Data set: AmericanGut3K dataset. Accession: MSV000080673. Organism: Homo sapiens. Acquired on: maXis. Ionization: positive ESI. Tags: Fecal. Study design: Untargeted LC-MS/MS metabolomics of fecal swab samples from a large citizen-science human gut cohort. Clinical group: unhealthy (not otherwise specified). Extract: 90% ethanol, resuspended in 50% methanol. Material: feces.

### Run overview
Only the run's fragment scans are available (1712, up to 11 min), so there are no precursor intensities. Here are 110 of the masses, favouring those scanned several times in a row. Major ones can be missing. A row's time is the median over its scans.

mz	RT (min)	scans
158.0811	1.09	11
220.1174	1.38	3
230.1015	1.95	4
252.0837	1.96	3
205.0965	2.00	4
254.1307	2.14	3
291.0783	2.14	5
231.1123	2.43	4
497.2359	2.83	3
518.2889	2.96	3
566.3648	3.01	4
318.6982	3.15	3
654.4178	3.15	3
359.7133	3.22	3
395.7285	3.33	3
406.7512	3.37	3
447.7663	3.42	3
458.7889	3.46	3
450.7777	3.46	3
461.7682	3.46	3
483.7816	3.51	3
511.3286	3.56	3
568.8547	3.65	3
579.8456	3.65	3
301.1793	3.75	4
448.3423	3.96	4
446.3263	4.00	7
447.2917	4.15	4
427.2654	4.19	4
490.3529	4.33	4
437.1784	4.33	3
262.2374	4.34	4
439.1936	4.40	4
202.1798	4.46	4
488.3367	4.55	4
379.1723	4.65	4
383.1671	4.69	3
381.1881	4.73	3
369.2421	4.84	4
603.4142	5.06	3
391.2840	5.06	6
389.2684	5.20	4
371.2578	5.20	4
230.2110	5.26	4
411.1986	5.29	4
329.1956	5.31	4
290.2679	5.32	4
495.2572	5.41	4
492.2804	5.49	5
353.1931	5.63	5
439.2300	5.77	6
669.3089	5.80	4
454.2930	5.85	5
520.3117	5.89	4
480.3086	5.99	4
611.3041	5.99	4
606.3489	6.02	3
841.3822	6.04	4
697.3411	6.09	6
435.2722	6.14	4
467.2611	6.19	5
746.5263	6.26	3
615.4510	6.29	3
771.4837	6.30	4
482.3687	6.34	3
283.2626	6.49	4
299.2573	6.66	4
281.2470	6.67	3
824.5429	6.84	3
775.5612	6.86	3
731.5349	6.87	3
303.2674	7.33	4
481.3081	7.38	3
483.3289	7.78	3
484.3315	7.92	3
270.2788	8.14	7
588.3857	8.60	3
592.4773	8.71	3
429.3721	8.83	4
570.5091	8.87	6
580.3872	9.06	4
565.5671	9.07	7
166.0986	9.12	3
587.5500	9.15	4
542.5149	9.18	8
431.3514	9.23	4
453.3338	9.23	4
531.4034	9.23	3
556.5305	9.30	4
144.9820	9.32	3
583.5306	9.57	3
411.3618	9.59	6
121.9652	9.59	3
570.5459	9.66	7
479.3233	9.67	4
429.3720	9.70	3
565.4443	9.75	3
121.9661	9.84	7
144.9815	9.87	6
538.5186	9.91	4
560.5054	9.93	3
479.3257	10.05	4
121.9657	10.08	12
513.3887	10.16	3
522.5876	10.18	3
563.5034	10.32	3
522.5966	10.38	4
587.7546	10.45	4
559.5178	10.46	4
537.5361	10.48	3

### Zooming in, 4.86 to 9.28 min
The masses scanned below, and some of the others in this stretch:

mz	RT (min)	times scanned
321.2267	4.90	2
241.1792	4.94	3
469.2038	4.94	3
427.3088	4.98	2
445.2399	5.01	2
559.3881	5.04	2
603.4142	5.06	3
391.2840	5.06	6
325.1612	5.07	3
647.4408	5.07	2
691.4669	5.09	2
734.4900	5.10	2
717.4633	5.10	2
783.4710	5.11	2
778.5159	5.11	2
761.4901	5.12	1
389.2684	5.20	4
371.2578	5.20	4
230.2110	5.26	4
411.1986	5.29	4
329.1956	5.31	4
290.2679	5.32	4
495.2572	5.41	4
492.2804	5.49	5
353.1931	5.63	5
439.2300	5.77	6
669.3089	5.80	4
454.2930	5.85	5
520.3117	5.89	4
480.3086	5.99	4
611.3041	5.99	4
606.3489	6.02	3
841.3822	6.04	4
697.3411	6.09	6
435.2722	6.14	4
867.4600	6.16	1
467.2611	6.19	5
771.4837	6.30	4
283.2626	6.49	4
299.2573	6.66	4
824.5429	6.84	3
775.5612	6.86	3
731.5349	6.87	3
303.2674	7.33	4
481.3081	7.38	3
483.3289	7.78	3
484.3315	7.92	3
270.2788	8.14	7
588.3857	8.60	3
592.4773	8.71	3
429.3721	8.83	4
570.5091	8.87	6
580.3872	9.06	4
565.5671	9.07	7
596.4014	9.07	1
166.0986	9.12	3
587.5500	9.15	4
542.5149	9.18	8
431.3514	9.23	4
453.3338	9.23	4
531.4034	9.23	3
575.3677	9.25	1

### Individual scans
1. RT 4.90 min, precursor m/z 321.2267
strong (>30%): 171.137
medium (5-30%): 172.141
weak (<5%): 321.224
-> Likely 2-[2-[2-(2-hydroxyethoxy)ethoxy]ethoxy]ethyl octanoate, CCCCCCCC(=O)OCCOCCOCCOCCO (C16H32O6, [M+H]+). Confidence 0.73. Likely class: Fatty Acyls. A better scan would help confirm this.
Peak formulas, by exact mass:
  321.224 precursor
  171.137 C10H19O2+ (piece *CCOC(=O)CCCCCCC)
Possible structures for C16H32O6 [M+H]+ (probability):
  2-[2-[2-(2-hydroxyethoxy)ethoxy]ethoxy]ethyl octanoate, CCCCCCCC(=O)OCCOCCOCCOCCO (0.73)
  other (0.27)

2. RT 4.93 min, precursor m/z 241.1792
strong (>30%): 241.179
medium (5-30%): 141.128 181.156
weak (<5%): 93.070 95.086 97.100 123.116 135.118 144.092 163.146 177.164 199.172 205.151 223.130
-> Ion formula C14H25O3+; adduct and structure open. A better scan would help confirm this. Confidence 0.96.
Peak formulas, by exact mass:
  241.179 precursor
  177.164 C13H21+
  141.128 C9H17O+
  97.100 C7H13+
  95.086 C7H11+
  93.070 C7H9+

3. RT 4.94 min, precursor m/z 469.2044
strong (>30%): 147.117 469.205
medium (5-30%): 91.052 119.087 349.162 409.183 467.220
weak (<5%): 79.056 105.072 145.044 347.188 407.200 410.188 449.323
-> Best ion formula, uncertain: C21H34NaO10+. A better scan would help confirm this. Confidence 0.80.
Peak formulas, by exact mass:
  469.205 precursor
  409.183 C19H30NaO8+
  349.162 C17H26NaO6+
  147.117 C11H15+

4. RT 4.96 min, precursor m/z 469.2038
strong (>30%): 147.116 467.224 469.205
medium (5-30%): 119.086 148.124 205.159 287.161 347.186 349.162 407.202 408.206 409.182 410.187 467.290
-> Best ion formula, uncertain: C21H34NaO10+. A better scan would help confirm this. Confidence 0.84.
Peak formulas, by exact mass:
  469.205 precursor
  409.182 C19H30NaO8+
  407.202 C20H32NaO7+
  349.162 C17H26NaO6+
  347.186 C20H27O5+
  287.161 C16H24NaO3+
  205.159 C14H21O+
  148.124 C11H16+•
  147.116 C11H15+
  119.086 C9H11+

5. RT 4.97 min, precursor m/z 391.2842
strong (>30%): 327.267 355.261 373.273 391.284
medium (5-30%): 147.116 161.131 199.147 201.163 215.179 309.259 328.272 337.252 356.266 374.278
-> Tentatively 12-Ketolithocholic acid, CC(CCC(=O)O)C1CCC2C3CCC4CC(O)CCC4(C)C3CC(=O)C12C (C24H38O4, [M+H]+). Confidence 0.58.
Peak formulas, by exact mass:
  391.284 precursor
  373.273 C24H37O3+
  355.261 C24H35O2+
  337.252 C24H33O+
  327.267 C23H35O+
  309.259 C23H33+
  215.179 C16H23+
  201.163 C15H21+
  199.147 C15H19+
  147.116 C11H15+
Possible structures for C24H38O4 [M+H]+ (probability):
  12-Ketolithocholic acid, CC(CCC(=O)O)C1CCC2C3CCC4CC(O)CCC4(C)C3CC(=O)C12C (0.58)
  CC(CCC(=O)O)C1CCC2C3CCC4CCCCC4(C)C3C(=O)C(O)C12C (0.07)
  3beta-Hydroxy-11-oxo-5beta-cholan-24-oic Acid, CC(CCC(=O)O)C1CCC2C3CCC4CC(O)CCC4(C)C3C(=O)CC12C (0.04)
  3a,7k-chenodeoxy-cholic-acid, CC(CCC(=O)O)C1CCC2C3C(=O)CC4CC(O)CCC4(C)C3CCC12C (0.04)
  7beta-Hydroxy-12-oxo-5beta-cholan-24-oic Acid, CC(CCC(=O)O)C1CCC2C3C(O)CC4CCCCC4(C)C3CC(=O)C12C (0.04)
  other (0.23)

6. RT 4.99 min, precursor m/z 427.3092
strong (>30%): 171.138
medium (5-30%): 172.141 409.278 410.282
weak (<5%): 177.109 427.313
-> Formula candidates: C22H43N4O2S+ 0.28; C25H39N4O2+ 0.18. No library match.

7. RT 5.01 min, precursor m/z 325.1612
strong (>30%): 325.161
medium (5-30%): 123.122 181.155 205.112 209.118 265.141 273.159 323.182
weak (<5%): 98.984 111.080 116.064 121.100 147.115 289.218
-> Best ion formula, uncertain: C15H26NaO6+. A better scan would help confirm this.

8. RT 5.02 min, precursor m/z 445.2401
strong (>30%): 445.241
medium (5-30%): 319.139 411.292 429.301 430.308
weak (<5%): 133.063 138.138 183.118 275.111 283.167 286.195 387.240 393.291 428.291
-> Best ion formula, uncertain: C20H38NaO9+. A better scan would help confirm this.

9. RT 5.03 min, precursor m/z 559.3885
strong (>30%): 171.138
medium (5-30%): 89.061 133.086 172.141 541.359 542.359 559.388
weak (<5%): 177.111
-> Fragments with one fitting formula: 133.086 C6H13O3+. Formula candidates: C36H51N2O3+ 0.56; C31H51N4O5+ 0.11. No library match.

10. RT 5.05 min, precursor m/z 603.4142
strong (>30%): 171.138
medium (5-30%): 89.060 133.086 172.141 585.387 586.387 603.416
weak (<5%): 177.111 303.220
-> Formula candidates: C38H55N2O4+ 0.53. If C38H55N2O4+: fragment formulas: 586.387 C38H52NO4+, 171.138 C10H19O2+. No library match.

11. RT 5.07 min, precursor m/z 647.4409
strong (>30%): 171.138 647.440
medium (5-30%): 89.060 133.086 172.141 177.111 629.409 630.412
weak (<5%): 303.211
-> Fragments with one fitting formula: 89.060 C4H9O2+. Formula candidates: C40H59N2O5+ 0.47. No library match.

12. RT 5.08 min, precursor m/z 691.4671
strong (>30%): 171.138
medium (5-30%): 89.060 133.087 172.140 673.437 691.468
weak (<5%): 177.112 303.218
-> Tentatively CCCCCCCC(=O)OCCOCCOCCOCCOCCOCCOCCOCCOCCOCCOCCOCCO (C32H64O14, [M+NH4]+). What was isolated is the M+1 isotope of that ion. Confidence 0.60.

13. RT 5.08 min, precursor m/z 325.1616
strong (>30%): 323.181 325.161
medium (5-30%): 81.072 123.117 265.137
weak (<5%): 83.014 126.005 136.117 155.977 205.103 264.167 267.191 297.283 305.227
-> Best ion formula, uncertain: C15H26NaO6+. A better scan would help confirm this.

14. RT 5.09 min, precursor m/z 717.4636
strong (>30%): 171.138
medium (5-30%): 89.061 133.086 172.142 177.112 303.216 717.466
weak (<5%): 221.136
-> Likely CCCCCCCC(=O)OCCOCCOCCOCCOCCOCCOCCOCCOCCOCCOCCOCCOCCO (C34H68O15, [M+H]+). Confidence 0.75. Likely class: Fatty Acyls.
Peak formulas, by exact mass:
  717.466 precursor
  303.216 C16H31O5+ (piece *CCOCCOCCOCCOC(=O)CCCCCCC)
  177.112 C8H17O4+ (piece *CCOCCOCCOCCO)
  171.138 C10H19O2+ (piece *CCOC(=O)CCCCCCC)
  133.086 C6H13O3+ (piece *CCOCCOCCO)
Possible structures for C34H68O15 [M+H]+ (probability):
  CCCCCCCC(=O)OCCOCCOCCOCCOCCOCCOCCOCCOCCOCCOCCOCCOCCO (0.75)
  other (0.25)

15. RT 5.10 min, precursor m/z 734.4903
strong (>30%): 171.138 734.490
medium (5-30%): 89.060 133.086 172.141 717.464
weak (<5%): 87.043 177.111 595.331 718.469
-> Appears at about the same time as scan 14, and together they fit one molecule, C34H68O15, as [M+H]+ there and [M+NH4]+ here. Likely CCCCCCCC(=O)OCCOCCOCCOCCOCCOCCOCCOCCOCCOCCOCCOCCOCCO (C34H68O15, [M+NH4]+). Confidence 0.74. Likely class: Fatty Acyls.
Peak formulas, by exact mass:
  734.490 precursor
  717.464 C34H69O15+
  171.138 C10H19O2+ (piece *CCOC(=O)CCCCCCC)
  133.086 C6H13O3+ (piece *CCOCCOCCO)
  89.060 C4H9O2+ (piece *CCOCCO)
Possible structures for C34H68O15 [M+NH4]+ (probability):
  CCCCCCCC(=O)OCCOCCOCCOCCOCCOCCOCCOCCOCCOCCOCCOCCOCCO (0.74)
  CCCCC(CC)C(=O)OCCOCCOCCOCCOCCOCCOCCOCCOCCOCCOCCOCCOCCO (0.04)
  other (0.22)

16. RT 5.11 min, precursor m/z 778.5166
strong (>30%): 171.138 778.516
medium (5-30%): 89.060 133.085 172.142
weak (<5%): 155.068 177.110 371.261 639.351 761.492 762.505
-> Likely CCCCCCCC(=O)OCCOCCOCCOCCOCCOCCOCCOCCOCCOCCOCCOCCOCCOCCO (C36H72O16, [M+NH4]+). Confidence 0.71. Likely class: Fatty Acyls.
Peak formulas, by exact mass:
  778.516 precursor
  761.492 C36H73O16+
  171.138 C10H19O2+ (piece *CCOC(=O)CCCCCCC)
  89.060 C4H9O2+ (piece *CCOCCO)
Possible structures for C36H72O16 [M+NH4]+ (probability):
  CCCCCCCC(=O)OCCOCCOCCOCCOCCOCCOCCOCCOCCOCCOCCOCCOCCOCCO (0.71)
  CCCCC(CC)C(=O)OCCOCCOCCOCCOCCOCCOCCOCCOCCOCCOCCOCCOCCOCCO (0.04)
  other (0.25)

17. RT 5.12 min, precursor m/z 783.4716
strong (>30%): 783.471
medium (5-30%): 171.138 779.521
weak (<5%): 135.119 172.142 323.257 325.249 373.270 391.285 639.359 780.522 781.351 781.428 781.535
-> Elutes with scan 16, and together they fit one molecule, C36H72O16, as [M+NH4]+ there and [M+Na]+ here. The ion is then C36H72NaO16+.

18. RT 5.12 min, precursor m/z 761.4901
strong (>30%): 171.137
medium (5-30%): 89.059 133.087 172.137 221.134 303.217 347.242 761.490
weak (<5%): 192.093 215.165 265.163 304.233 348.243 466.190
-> Appears at about the same time as scan 16, and the two masses fit one molecule, C36H72O16, as [M+NH4]+ there and [M+H]+ here. Tentatively CCCCCCCC(=O)OCCOCCOCCOCCOCCOCCOCCOCCOCCOCCOCCOCCOCCOCCO (C36H72O16, [M+H]+). Confidence 0.65. Likely class: Fatty Acyls.
Peak formulas, by exact mass:
  761.490 precursor
  347.242 C18H35O6+
  303.217 C16H31O5+
  265.163 C12H25O6+
  171.137 C10H19O2+
  133.087 C6H13O3+
  89.059 C4H9O2+
Possible structures for C36H72O16 [M+H]+ (probability):
  CCCCCCCC(=O)OCCOCCOCCOCCOCCOCCOCCOCCOCCOCCOCCOCCOCCOCCO (0.65)
  CCCCC(CC)C(=O)OCCOCCOCCOCCOCCOCCOCCOCCOCCOCCOCCOCCOCCOCCO (0.06)
  other (0.29)

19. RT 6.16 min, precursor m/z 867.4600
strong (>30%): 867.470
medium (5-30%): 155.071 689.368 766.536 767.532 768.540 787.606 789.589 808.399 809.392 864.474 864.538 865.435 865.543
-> Fragments with one fitting formula: 155.071 C8H11O3+. No confident formula. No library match.

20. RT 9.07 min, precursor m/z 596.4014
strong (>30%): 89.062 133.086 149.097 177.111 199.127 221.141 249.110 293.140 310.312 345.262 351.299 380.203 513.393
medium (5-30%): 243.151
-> Fragments with one fitting formula: 133.086 C6H13O3+. Commonly read as 133.086 (polyethylene glycol unit), though other structures fit. No confident formula. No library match.

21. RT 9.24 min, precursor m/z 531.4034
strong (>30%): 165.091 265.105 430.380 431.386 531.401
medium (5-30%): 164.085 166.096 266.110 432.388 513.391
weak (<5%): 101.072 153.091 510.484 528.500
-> [M+H]+ of C33H54O5: vitamin e succinate, Cc1c(C)c2c(c(C)c1OC(=O)CCC(=O)O)CCC(C)(CCCC(C)CCCC(C)CCCC(C)C)O2, or an isomer much like it. Confidence 0.91. Likely class: Prenol lipids.
Peak formulas, by exact mass:
  531.401 precursor
  513.391 C33H53O4+
  430.380 C29H50O2+•
  165.091 C10H13O2+

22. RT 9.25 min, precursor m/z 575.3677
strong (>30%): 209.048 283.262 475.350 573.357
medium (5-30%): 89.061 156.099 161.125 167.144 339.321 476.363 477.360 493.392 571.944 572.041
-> Comes out with scan 21, and together they fit one molecule, C33H54O5, as [M+H]+ there and [M+2Na-H]+ here. From this scan alone: Fragments with one fitting formula: 167.144 C11H19O+, 89.061 C4H9O2+. Commonly read as 89.061 (polyethylene glycol unit), though other structures fit. No confident formula. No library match.

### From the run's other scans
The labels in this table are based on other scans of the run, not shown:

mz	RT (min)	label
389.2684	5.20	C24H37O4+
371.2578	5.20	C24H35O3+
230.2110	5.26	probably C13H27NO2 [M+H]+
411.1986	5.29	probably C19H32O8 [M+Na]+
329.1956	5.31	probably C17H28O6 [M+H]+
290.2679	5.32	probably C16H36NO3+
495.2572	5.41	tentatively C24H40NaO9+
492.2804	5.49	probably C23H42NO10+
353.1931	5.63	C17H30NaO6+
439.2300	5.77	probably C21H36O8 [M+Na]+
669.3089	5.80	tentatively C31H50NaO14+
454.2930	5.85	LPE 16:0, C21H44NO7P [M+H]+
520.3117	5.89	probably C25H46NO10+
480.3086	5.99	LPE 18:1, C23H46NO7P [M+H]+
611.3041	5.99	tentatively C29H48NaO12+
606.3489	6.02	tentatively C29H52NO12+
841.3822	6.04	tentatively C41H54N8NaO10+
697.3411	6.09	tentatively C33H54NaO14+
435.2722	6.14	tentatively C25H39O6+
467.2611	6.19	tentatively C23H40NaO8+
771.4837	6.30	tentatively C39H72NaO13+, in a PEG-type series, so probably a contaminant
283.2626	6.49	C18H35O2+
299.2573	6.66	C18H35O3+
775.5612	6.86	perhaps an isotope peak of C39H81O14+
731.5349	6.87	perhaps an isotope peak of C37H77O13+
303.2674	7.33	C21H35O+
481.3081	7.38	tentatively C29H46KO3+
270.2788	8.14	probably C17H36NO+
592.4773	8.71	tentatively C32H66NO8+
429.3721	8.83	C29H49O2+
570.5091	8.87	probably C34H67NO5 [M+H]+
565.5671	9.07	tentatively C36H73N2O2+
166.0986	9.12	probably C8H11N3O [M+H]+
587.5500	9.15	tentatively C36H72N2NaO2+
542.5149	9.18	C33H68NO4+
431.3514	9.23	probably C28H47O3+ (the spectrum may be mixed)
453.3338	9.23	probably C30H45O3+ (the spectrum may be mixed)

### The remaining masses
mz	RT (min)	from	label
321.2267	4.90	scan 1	likely 2-[2-[2-(2-hydroxyethoxy)ethoxy]ethoxy]ethyl octanoate, C16H32O6 [M+H]+, usually a lab contaminant
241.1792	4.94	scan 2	probably C14H25O3+
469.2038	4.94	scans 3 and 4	tentatively C21H34NaO10+
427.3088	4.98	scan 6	unassigned
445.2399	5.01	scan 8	tentatively C20H38NaO9+
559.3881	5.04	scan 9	unassigned
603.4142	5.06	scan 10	unassigned
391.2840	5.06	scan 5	tentatively 12-Ketolithocholic acid, C24H38O4 [M+H]+
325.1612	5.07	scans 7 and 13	tentatively C15H26NaO6+
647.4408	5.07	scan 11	unassigned
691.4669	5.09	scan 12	perhaps an isotope peak of C32H68NO14+
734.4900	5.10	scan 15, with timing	probably [M+NH4]+ of the molecule that gives 717.4633 (C34H68O15), usually a lab contaminant
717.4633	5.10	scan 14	likely CCCCCCCC(=O)OCCOCCOCCOCCOCCOCCOCCOCCOCCOCCOCCOCCOCCO, C34H68O15 [M+H]+, usually a lab contaminant
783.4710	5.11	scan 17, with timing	probably [M+Na]+ of the molecule that gives 778.5159 (C36H72O16), usually a lab contaminant
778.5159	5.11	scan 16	likely CCCCCCCC(=O)OCCOCCOCCOCCOCCOCCOCCOCCOCCOCCOCCOCCOCCOCCO, C36H72O16 [M+NH4]+, usually a lab contaminant
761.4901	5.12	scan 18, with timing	probably [M+H]+ of the molecule that gives 778.5159 (C36H72O16), usually a lab contaminant
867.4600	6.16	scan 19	unassigned
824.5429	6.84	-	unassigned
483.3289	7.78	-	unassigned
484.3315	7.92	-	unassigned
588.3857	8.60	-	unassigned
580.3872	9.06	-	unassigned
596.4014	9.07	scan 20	unassigned
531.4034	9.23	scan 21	vitamin e succinate or an isomer, C33H54O5 [M+H]+
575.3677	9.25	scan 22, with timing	probably [M+2Na-H]+ of the molecule that gives 531.4034 (vitamin e succinate or an isomer)

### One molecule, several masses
- At 5.10 min, 2 masses probably come from one molecule, likely CCCCCCCC(=O)OCCOCCOCCOCCOCCOCCOCCOCCOCCOCCOCCOCCOCCO (C34H68O15), usually a lab contaminant: 717.4633 [M+H]+ and 734.4900 [M+NH4]+.
- At 5.11 min, 3 masses probably come from one molecule, likely CCCCCCCC(=O)OCCOCCOCCOCCOCCOCCOCCOCCOCCOCCOCCOCCOCCOCCO (C36H72O16), usually a lab contaminant: 778.5159 [M+NH4]+, 761.4901 [M+H]+ and 783.4710 [M+Na]+.
- At 9.23 min, 2 masses probably come from one molecule, vitamin e succinate or an isomer (C33H54O5): 531.4034 [M+H]+ and 575.3677 [M+2Na-H]+.